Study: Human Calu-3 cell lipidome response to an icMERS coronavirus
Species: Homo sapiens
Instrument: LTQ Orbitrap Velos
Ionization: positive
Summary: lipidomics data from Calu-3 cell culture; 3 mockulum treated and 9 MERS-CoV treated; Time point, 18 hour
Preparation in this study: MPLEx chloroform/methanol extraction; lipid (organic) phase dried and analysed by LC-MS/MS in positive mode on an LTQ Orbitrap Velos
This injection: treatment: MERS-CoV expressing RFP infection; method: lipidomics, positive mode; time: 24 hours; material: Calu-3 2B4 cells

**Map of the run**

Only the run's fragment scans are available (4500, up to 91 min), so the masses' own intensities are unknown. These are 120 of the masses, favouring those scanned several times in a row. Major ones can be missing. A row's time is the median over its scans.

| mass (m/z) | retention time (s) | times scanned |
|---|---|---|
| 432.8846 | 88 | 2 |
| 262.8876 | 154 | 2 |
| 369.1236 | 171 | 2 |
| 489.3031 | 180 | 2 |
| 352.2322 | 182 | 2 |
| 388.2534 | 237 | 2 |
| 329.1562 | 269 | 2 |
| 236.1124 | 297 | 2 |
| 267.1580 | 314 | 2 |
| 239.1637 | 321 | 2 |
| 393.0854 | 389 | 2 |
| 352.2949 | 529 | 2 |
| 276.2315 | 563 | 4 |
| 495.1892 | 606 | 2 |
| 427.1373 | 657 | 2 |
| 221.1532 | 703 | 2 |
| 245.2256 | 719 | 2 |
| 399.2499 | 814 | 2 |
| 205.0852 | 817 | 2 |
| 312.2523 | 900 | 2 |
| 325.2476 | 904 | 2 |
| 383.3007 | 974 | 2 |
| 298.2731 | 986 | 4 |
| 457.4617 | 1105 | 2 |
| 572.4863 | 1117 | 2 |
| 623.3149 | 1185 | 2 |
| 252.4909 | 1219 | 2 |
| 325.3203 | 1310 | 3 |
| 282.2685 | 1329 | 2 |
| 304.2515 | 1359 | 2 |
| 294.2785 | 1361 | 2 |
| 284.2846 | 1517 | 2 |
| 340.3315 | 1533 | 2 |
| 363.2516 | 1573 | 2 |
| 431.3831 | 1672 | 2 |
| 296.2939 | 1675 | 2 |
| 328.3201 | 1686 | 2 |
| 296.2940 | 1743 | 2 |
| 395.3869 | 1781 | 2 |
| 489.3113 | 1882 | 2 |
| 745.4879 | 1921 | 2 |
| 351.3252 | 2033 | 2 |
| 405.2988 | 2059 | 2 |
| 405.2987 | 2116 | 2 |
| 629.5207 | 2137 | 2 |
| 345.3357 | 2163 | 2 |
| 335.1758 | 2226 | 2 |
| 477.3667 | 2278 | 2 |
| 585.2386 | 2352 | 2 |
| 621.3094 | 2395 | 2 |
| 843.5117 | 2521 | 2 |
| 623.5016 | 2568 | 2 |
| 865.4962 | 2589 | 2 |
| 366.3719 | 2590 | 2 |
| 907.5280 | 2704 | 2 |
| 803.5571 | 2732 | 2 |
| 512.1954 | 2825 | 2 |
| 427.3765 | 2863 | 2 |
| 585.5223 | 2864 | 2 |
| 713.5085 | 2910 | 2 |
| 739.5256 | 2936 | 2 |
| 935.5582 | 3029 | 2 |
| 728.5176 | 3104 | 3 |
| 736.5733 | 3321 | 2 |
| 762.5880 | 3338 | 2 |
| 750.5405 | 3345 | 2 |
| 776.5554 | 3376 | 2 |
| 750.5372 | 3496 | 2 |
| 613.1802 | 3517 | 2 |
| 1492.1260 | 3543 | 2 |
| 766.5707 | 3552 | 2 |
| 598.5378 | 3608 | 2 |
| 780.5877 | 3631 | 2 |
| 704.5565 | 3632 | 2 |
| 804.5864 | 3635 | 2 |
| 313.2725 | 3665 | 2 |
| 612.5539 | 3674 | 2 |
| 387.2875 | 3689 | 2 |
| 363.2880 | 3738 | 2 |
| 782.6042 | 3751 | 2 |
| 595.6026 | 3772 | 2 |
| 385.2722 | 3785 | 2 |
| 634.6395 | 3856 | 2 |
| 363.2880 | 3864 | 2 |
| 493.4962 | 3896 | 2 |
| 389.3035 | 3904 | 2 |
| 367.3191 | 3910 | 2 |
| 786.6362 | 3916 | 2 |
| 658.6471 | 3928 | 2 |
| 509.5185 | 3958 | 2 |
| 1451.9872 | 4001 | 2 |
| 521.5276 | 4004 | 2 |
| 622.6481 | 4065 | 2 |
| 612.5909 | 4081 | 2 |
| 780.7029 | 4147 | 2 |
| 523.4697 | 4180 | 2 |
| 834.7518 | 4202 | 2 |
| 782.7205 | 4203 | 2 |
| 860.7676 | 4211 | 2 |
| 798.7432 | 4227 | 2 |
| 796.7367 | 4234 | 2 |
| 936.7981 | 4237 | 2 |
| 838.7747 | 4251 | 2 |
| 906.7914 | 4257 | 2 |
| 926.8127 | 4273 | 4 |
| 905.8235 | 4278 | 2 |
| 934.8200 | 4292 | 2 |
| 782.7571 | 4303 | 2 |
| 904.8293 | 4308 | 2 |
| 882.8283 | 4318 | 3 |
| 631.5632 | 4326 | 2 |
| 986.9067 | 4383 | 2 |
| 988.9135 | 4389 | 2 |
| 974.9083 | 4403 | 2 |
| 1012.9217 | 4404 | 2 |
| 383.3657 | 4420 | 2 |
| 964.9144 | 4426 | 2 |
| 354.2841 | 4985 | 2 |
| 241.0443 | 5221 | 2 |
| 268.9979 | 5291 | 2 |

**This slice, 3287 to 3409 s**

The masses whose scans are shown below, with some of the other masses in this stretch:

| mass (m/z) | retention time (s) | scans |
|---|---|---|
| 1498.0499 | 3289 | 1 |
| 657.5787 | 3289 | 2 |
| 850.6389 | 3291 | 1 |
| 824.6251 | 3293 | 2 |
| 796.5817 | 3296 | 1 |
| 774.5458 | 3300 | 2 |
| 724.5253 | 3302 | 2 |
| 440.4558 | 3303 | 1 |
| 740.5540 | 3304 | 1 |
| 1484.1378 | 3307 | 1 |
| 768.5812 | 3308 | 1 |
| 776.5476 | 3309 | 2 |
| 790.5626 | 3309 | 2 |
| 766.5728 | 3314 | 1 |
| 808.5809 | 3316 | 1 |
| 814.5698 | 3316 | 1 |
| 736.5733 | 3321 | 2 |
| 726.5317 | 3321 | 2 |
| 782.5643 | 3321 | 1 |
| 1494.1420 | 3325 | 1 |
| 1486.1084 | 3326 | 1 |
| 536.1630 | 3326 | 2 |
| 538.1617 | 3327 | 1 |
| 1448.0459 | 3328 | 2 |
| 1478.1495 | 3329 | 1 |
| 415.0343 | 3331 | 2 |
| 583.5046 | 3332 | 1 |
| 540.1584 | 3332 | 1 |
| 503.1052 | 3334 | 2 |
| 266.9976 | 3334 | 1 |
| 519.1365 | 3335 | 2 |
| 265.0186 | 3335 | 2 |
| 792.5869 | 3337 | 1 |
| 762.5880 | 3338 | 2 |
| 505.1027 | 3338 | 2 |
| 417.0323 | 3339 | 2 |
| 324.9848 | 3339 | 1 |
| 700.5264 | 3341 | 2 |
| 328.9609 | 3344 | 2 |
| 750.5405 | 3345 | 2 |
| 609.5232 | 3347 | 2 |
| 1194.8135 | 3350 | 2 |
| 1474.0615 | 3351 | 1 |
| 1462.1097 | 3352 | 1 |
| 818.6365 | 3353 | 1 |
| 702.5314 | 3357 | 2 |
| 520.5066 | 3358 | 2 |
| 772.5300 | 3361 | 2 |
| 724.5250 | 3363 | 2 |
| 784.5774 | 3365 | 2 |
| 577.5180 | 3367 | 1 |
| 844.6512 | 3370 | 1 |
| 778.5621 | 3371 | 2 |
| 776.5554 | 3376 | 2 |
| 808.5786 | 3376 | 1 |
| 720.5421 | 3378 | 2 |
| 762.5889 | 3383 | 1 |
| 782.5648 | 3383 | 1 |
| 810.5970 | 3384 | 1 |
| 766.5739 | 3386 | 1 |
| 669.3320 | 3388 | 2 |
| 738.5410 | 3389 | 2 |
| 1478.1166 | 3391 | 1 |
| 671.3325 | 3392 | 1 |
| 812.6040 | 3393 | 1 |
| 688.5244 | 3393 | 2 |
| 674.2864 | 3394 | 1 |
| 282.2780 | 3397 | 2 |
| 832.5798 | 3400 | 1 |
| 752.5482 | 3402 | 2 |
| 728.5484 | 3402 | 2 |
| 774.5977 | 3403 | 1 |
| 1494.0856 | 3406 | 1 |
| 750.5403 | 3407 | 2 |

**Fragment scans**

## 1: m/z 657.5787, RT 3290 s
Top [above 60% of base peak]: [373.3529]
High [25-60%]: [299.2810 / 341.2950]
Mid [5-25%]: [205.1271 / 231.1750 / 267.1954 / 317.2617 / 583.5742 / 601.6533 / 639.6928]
Composition C43H77O4+; not identified further. This scan alone may not settle the call.

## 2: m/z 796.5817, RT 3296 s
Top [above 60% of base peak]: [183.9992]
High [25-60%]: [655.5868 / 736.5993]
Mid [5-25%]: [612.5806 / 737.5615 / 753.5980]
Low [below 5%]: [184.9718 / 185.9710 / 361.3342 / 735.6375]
Tentative composition C45H83NO8P+.
Peaks: 183.9992 = C3H7NO6P+

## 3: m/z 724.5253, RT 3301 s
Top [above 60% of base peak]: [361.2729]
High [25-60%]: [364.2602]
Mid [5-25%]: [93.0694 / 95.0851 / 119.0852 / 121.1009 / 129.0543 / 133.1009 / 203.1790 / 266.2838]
Composition C41H75NO7P+; not identified further. (p = 1.00).
Peaks: 93.0694 = C7H9+; 95.0851 = C7H11+; 119.0852 = C9H11+; 121.1009 = C9H13+; 129.0543 = C6H9O3+; 133.1009 = C10H13+; 203.1790 = C15H23+; 266.2838 = C18H36N+; 361.2729 = C23H37O3+; 364.2602 = C18H39NO4P+

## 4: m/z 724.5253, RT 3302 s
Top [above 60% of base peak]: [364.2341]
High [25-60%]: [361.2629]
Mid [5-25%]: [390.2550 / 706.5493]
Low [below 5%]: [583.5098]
Tentative composition C41H75NO7P+. This scan alone may not settle the call.

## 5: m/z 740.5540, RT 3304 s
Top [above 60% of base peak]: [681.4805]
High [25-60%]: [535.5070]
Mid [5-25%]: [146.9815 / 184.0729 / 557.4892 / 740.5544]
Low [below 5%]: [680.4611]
Tentatively the lipid PC O-32:1 (C40H80NO7P, [M+Na]+). (p = 0.55).
Peaks: 146.9815 = C2H5NaO4P+; 681.4805 = C37H71NaO7P+ (loss of C3H9N); 740.5544 = precursor

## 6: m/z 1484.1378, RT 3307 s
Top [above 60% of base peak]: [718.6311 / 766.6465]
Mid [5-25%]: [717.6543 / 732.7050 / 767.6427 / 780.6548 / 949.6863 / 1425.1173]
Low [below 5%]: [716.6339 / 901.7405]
Tentative composition C84H161N2O14P2+. This ion alone may not settle the call. Some main peaks are unassigned, so the spectrum may be mixed.

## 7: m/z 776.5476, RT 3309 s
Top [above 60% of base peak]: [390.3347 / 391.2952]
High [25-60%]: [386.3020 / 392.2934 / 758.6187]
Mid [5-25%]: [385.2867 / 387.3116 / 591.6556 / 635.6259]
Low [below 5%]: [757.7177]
Tentative composition C45H77NO7P+. What was isolated is the M+2 isotope of that ion. (p = 0.65)

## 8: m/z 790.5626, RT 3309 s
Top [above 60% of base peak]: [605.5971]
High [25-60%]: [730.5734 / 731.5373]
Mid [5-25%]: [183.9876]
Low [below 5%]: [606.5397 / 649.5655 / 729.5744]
Tentatively the lipid PC O-36:5 (C44H80NO7P, [M+Na]+). What was isolated is the M+2 isotope of that ion. (p = 0.54)

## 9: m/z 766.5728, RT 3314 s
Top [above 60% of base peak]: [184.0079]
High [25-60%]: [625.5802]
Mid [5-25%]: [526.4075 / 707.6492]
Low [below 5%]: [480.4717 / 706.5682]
Tentative composition C44H81NO7P+.

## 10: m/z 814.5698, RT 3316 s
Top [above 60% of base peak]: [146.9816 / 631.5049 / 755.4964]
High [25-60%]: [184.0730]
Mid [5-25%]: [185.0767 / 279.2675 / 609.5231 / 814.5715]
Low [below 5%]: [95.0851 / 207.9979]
Probably PC O-38:6, C46H82NO7P, as [M+Na]+. (p = 0.86).
Peaks: 95.0851 = C7H11+; 146.9816 = C2H5NaO4P+; 207.9979 = C3H8NNaO6P+; 279.2675 = C19H35O+; 755.4964 = C43H73NaO7P+ (loss of C3H9N); 814.5715 = precursor

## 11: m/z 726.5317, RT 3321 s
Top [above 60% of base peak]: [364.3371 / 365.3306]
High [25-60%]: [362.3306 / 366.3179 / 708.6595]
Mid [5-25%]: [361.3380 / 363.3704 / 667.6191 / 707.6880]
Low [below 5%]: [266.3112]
Tentative composition C41H75NO7P+. What was isolated is the M+2 isotope of that ion.

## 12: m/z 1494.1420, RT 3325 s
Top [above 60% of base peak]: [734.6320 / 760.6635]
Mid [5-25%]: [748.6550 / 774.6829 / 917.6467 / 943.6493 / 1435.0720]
Tentative composition C80H164N2NaO16P2+. This ion alone may not settle the call. Some main peaks are unassigned, so the spectrum may be mixed.

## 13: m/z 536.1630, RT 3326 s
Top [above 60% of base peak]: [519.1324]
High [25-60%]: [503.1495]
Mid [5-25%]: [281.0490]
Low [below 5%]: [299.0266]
Reads as siloxane background ion. This scan alone may not settle the call. (p = 0.93)

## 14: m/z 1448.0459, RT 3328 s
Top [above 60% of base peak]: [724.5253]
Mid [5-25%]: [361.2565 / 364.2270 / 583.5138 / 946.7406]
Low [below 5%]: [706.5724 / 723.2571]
Tentative composition C82H149N2O14P2+. This ion alone may not settle the call. Some main peaks are unassigned, so the spectrum may be mixed.

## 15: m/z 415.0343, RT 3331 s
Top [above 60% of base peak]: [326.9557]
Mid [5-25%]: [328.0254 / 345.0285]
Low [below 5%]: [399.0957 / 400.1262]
Reads as inorganic or metal-containing ion. This scan alone may not settle the call. (p = 0.78)

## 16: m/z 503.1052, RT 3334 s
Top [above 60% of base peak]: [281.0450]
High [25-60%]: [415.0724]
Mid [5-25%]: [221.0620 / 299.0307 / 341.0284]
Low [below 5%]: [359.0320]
Reads as siloxane background ion. This scan alone may not settle the call. (p = 0.93)

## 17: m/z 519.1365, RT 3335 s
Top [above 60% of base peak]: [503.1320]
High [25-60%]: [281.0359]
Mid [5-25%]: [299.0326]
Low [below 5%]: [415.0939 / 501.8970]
Reads as siloxane background ion. This scan alone may not settle the call. (p = 0.93)

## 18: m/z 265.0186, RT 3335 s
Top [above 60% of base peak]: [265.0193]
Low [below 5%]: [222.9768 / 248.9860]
Reads as inorganic or metal-containing ion. This scan alone may not settle the call. (p = 0.78)

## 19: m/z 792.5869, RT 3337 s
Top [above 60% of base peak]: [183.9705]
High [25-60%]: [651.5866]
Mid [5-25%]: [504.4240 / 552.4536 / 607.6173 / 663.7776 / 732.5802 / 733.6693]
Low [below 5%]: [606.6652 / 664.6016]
Tentative composition C46H83NO7P+. Some main peaks are unassigned, so the spectrum may be mixed.

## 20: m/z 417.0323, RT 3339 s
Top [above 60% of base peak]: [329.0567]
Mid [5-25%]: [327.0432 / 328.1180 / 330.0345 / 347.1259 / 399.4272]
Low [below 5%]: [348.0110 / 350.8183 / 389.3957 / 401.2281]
Reads as inorganic or metal-containing ion. This scan alone may not settle the call. (p = 0.78)

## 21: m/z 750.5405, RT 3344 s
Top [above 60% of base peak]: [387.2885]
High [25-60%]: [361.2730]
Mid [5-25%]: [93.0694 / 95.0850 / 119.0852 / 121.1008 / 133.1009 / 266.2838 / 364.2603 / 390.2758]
Composition C43H77NO7P+; not identified further. (p = 1.00).
Peaks: 93.0694 = C7H9+; 95.0850 = C7H11+; 119.0852 = C9H11+; 121.1008 = C9H13+; 133.1009 = C10H13+; 266.2838 = C18H36N+; 361.2730 = C23H37O3+; 364.2603 = C18H39NO4P+; 387.2885 = C25H39O3+; 390.2758 = C20H41NO4P+

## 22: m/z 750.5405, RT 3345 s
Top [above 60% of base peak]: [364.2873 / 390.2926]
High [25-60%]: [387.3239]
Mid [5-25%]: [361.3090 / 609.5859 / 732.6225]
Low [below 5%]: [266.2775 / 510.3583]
Tentative composition C43H77NO7P+. This scan alone may not settle the call. (p = 0.87).
Peaks: 361.3090 = C24H41O2+; 387.3239 = C26H43O2+

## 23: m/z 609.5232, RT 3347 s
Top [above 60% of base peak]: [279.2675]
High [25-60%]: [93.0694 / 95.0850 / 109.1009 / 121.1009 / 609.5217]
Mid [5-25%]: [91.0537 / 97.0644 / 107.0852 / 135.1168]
Ion C41H69O3+; neutral C41H68O3, RDBE 8; structure open.
Peaks: 91.0537 = C7H7+; 93.0694 = C7H9+; 95.0850 = C7H11+; 97.0644 = C6H9O+; 107.0852 = C8H11+; 109.1009 = C8H13+; 121.1009 = C9H13+; 135.1168 = C10H15+; 279.2675 = C19H35O+; 609.5217 = precursor

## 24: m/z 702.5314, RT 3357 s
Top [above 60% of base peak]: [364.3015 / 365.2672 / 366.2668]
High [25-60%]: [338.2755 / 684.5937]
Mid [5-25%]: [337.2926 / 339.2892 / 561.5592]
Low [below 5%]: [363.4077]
Tentative composition C39H75NO7P+. What was isolated is the M+2 isotope of that ion. (p = 0.74)

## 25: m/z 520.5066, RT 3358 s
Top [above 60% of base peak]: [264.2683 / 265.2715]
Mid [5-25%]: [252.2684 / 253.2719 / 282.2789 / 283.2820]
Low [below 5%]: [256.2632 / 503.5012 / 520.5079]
Cer 18:1;O2/16:0, C34H67NO3, [M+H-H2O]+; ceramide by its class-specific fragments. Double-bond positions are not determined.
Peaks: 252.2684 = C17H34N+; 264.2683 = C18H34N+; 282.2789 = C18H36NO+; 520.5079 = precursor

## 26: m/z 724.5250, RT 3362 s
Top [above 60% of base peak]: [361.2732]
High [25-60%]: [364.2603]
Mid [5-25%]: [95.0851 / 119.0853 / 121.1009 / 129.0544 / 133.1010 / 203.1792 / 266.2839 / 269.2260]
Composition C41H75NO7P+; not identified further. (p = 1.00).
Peaks: 95.0851 = C7H11+; 119.0853 = C9H11+; 121.1009 = C9H13+; 129.0544 = C6H9O3+; 133.1010 = C10H13+; 203.1792 = C15H23+; 266.2839 = C18H36N+; 269.2260 = C20H29+; 361.2732 = C23H37O3+; 364.2603 = C18H39NO4P+

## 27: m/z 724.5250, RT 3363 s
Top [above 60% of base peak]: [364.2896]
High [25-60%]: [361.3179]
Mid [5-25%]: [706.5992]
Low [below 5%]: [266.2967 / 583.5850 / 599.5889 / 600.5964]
Tentative composition C41H75NO7P+. This scan alone may not settle the call. (p = 0.78)

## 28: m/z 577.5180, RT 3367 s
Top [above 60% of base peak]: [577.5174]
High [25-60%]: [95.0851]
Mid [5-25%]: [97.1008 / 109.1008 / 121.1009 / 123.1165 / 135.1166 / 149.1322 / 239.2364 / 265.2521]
Composition C37H69O4+; not identified further. (p = 1.00). Class: Glycerolipids.
Peaks: 95.0851 = C7H11+; 97.1008 = C7H13+; 109.1008 = C8H13+; 121.1009 = C9H13+; 123.1165 = C9H15+; 135.1166 = C10H15+; 149.1322 = C11H17+; 239.2364 = C16H31O+; 265.2521 = C18H33O+; 577.5174 = precursor

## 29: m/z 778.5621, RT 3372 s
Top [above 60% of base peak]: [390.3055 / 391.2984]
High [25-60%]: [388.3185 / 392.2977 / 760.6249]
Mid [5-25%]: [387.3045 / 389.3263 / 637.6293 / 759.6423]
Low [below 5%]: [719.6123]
Tentative composition C45H79NO7P+. What was isolated is the M+2 isotope of that ion.

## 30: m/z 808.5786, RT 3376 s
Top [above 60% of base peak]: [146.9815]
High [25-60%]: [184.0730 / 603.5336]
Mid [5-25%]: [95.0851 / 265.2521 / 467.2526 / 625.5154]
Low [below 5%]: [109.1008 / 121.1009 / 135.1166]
Tentatively the lipid PC 36:2 (C44H84NO8P, [M+Na]+). This scan alone may not settle the call. (p = 0.62).
Peaks: 95.0851 = C7H11+; 109.1008 = C8H13+; 121.1009 = C9H13+; 135.1166 = C10H15+; 146.9815 = C2H5NaO4P+; 265.2521 = C18H33O+; 467.2526 = C23H41NaO6P+

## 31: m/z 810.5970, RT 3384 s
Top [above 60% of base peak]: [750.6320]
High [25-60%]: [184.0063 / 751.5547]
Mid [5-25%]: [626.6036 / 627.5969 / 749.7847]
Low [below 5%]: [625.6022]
Tentative composition C46H85NO8P+. Some main peaks are unassigned, so the spectrum may be mixed.

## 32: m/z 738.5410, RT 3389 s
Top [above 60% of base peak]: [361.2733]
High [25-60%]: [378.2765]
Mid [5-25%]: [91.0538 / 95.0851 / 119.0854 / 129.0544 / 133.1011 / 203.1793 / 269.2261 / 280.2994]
Composition C42H77NO7P+; not identified further. (p = 1.00).
Peaks: 91.0538 = C7H7+; 95.0851 = C7H11+; 119.0854 = C9H11+; 129.0544 = C6H9O3+; 133.1011 = C10H13+; 203.1793 = C15H23+; 269.2261 = C20H29+; 280.2994 = C19H38N+; 361.2733 = C23H37O3+; 378.2765 = C19H41NO4P+

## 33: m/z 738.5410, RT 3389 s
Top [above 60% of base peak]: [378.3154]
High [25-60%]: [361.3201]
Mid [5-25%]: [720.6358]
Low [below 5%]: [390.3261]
Composition C42H77NO7P+; not identified further. This scan alone may not settle the call. (p = 0.98).
Peaks: 378.3154 = C27H40N+

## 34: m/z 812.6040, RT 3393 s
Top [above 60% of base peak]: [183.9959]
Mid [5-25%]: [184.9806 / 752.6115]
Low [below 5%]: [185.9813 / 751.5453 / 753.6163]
Tentative composition C46H85NO8P+. What was isolated is the M+2 isotope of that ion.

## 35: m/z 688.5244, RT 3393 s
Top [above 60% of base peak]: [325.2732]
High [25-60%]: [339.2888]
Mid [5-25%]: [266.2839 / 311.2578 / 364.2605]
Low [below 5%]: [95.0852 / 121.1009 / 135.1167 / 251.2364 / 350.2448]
Likely formula C38H74NO7P ([M+H]+, ion C38H75NO7P+). (p = 1.00).
Peaks: 121.1009 = C9H13+; 135.1167 = C10H15+; 266.2839 = C18H36N+; 311.2578 = C19H35O3+; 325.2732 = C20H37O3+; 339.2888 = C21H39O3+; 350.2448 = C17H37NO4P+; 364.2605 = C18H39NO4P+

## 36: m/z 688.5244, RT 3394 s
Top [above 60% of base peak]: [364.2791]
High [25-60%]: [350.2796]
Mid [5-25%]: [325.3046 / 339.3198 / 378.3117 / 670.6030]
Composition C38H75NO7P+; not identified further. This scan alone may not settle the call.

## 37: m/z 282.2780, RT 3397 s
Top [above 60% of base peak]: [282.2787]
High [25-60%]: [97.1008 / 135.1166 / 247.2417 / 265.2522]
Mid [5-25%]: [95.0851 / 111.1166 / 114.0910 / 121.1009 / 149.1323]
FA 18:1 amide, C18H35NO, [M+H]+ (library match). The chain is known only by its carbons and double bonds.
Peaks: 95.0851 = C7H11+; 97.1008 = C7H13+; 111.1166 = C8H15+; 114.0910 = C6H12NO+; 121.1009 = C9H13+; 135.1166 = C10H15+; 149.1323 = C11H17+; 247.2417 = C18H31+ (loss of H2O + NH3); 265.2522 = C18H33O+ (loss of NH3); 282.2787 = precursor

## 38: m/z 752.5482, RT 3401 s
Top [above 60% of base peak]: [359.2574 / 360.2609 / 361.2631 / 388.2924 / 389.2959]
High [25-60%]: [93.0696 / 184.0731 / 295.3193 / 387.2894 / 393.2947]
Fragments with one fitting formula: 93.0696 C7H9+.

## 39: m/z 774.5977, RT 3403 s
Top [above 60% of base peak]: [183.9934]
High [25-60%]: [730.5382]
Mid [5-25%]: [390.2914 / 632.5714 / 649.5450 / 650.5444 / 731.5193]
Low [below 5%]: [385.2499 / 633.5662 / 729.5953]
Tentative composition C43H85NO8P+. (p = 0.55).
Peaks: 632.5714 = C37H79NO4P+; 650.5444 = C36H77NO6P+; 730.5382 = C40H77NO8P+ (loss of C3H8)

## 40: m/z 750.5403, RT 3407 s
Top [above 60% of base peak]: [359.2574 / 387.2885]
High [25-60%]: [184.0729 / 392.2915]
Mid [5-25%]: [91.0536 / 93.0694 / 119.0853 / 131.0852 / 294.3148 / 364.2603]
Composition C43H77NO7P+; not identified further. (p = 1.00). Class: Glycerophospholipids.
Peaks: 91.0536 = C7H7+; 93.0694 = C7H9+; 119.0853 = C9H11+; 131.0852 = C10H11+; 184.0729 = C5H15NO4P+; 294.3148 = C20H40N+; 359.2574 = C23H35O3+; 364.2603 = C18H39NO4P+; 387.2885 = C25H39O3+; 392.2915 = C20H43NO4P+

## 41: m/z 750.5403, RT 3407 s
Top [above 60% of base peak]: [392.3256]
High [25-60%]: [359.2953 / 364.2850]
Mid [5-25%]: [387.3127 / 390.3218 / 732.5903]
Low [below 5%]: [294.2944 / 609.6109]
Tentative composition C43H77NO7P+. This scan alone may not settle the call.

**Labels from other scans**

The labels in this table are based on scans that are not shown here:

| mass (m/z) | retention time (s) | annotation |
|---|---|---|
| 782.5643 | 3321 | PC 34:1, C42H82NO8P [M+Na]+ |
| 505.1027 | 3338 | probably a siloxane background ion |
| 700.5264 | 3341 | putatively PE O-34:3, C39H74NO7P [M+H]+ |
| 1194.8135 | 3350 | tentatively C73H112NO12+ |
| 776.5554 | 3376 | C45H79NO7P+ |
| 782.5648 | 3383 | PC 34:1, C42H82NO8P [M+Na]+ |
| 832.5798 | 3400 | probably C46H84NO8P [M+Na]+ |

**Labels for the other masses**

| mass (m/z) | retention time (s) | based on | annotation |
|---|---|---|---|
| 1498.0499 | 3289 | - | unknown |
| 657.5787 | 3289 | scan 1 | probably C43H77O4+ |
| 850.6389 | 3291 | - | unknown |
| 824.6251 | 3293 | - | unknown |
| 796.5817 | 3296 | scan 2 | tentatively C45H83NO8P+ |
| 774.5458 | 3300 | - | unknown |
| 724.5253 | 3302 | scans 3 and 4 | C41H75NO7P+ |
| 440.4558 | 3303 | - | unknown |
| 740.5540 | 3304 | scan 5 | tentatively PC O-32:1, C40H80NO7P [M+Na]+ |
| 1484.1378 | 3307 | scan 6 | tentatively C84H161N2O14P2+ (the spectrum may be mixed) |
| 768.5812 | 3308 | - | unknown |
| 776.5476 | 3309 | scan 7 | perhaps an isotope peak of C45H77NO7P+ |
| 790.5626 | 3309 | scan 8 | perhaps an isotope peak of C44H80NNaO7P+ |
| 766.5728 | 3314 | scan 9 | tentatively C44H81NO7P+ |
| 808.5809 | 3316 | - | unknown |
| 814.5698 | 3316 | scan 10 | likely PC O-38:6, C46H82NO7P [M+Na]+ |
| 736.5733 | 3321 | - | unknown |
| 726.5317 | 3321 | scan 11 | perhaps an isotope peak of C41H75NO7P+ |
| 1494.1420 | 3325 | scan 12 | tentatively C80H164N2NaO16P2+ (the spectrum may be mixed) |
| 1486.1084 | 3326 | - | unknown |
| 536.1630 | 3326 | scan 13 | probably a siloxane background ion |
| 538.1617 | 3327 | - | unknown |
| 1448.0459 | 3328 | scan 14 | tentatively C82H149N2O14P2+ (the spectrum may be mixed) |
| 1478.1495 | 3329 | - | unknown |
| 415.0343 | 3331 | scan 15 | probably an inorganic or metal-containing ion |
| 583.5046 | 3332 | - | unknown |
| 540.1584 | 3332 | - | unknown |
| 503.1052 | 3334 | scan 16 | probably a siloxane background ion |
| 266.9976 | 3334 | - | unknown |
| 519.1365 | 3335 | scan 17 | probably a siloxane background ion |
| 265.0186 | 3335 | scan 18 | probably an inorganic or metal-containing ion |
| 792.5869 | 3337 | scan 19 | tentatively C46H83NO7P+ (the spectrum may be mixed) |
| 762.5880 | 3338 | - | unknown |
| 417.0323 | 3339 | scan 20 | probably an inorganic or metal-containing ion |
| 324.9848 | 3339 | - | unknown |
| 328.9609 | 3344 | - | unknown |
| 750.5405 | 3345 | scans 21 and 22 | C43H77NO7P+ |
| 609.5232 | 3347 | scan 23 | C41H69O3+ |
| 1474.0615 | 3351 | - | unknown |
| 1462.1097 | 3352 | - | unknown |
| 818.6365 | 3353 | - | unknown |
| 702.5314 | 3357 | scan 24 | perhaps an isotope peak of C39H75NO7P+ |
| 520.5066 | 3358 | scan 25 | Cer 18:1;O2/16:0, C34H67NO3 [M+H-H2O]+ |
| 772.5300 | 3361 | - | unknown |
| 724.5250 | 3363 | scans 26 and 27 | C41H75NO7P+ |
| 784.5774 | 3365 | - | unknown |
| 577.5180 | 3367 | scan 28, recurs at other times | C37H69O4+ (perhaps background, or a peak's tail) |
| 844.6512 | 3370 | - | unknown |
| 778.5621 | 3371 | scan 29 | perhaps an isotope peak of C45H79NO7P+ |
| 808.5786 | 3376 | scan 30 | tentatively PC 36:2, C44H84NO8P [M+Na]+ |
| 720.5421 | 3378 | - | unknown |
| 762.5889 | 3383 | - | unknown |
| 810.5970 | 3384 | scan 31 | tentatively C46H85NO8P+ (the spectrum may be mixed) |
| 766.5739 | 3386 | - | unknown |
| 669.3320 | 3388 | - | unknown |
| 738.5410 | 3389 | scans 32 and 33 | C42H77NO7P+ |
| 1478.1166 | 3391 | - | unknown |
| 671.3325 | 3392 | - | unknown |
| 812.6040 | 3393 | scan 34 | perhaps an isotope peak of C46H85NO8P+ |
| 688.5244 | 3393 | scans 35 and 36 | probably C38H74NO7P [M+H]+ |
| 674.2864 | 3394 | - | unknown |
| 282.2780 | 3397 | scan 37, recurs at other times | putatively FA 18:1 amide, C18H35NO [M+H]+, usually a lab contaminant (perhaps background, or a peak's tail) |
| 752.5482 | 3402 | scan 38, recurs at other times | unknown (perhaps background, or a peak's tail) |
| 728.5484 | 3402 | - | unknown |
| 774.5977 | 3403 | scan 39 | tentatively C43H85NO8P+ |
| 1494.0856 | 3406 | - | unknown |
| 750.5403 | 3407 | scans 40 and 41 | C43H77NO7P+ |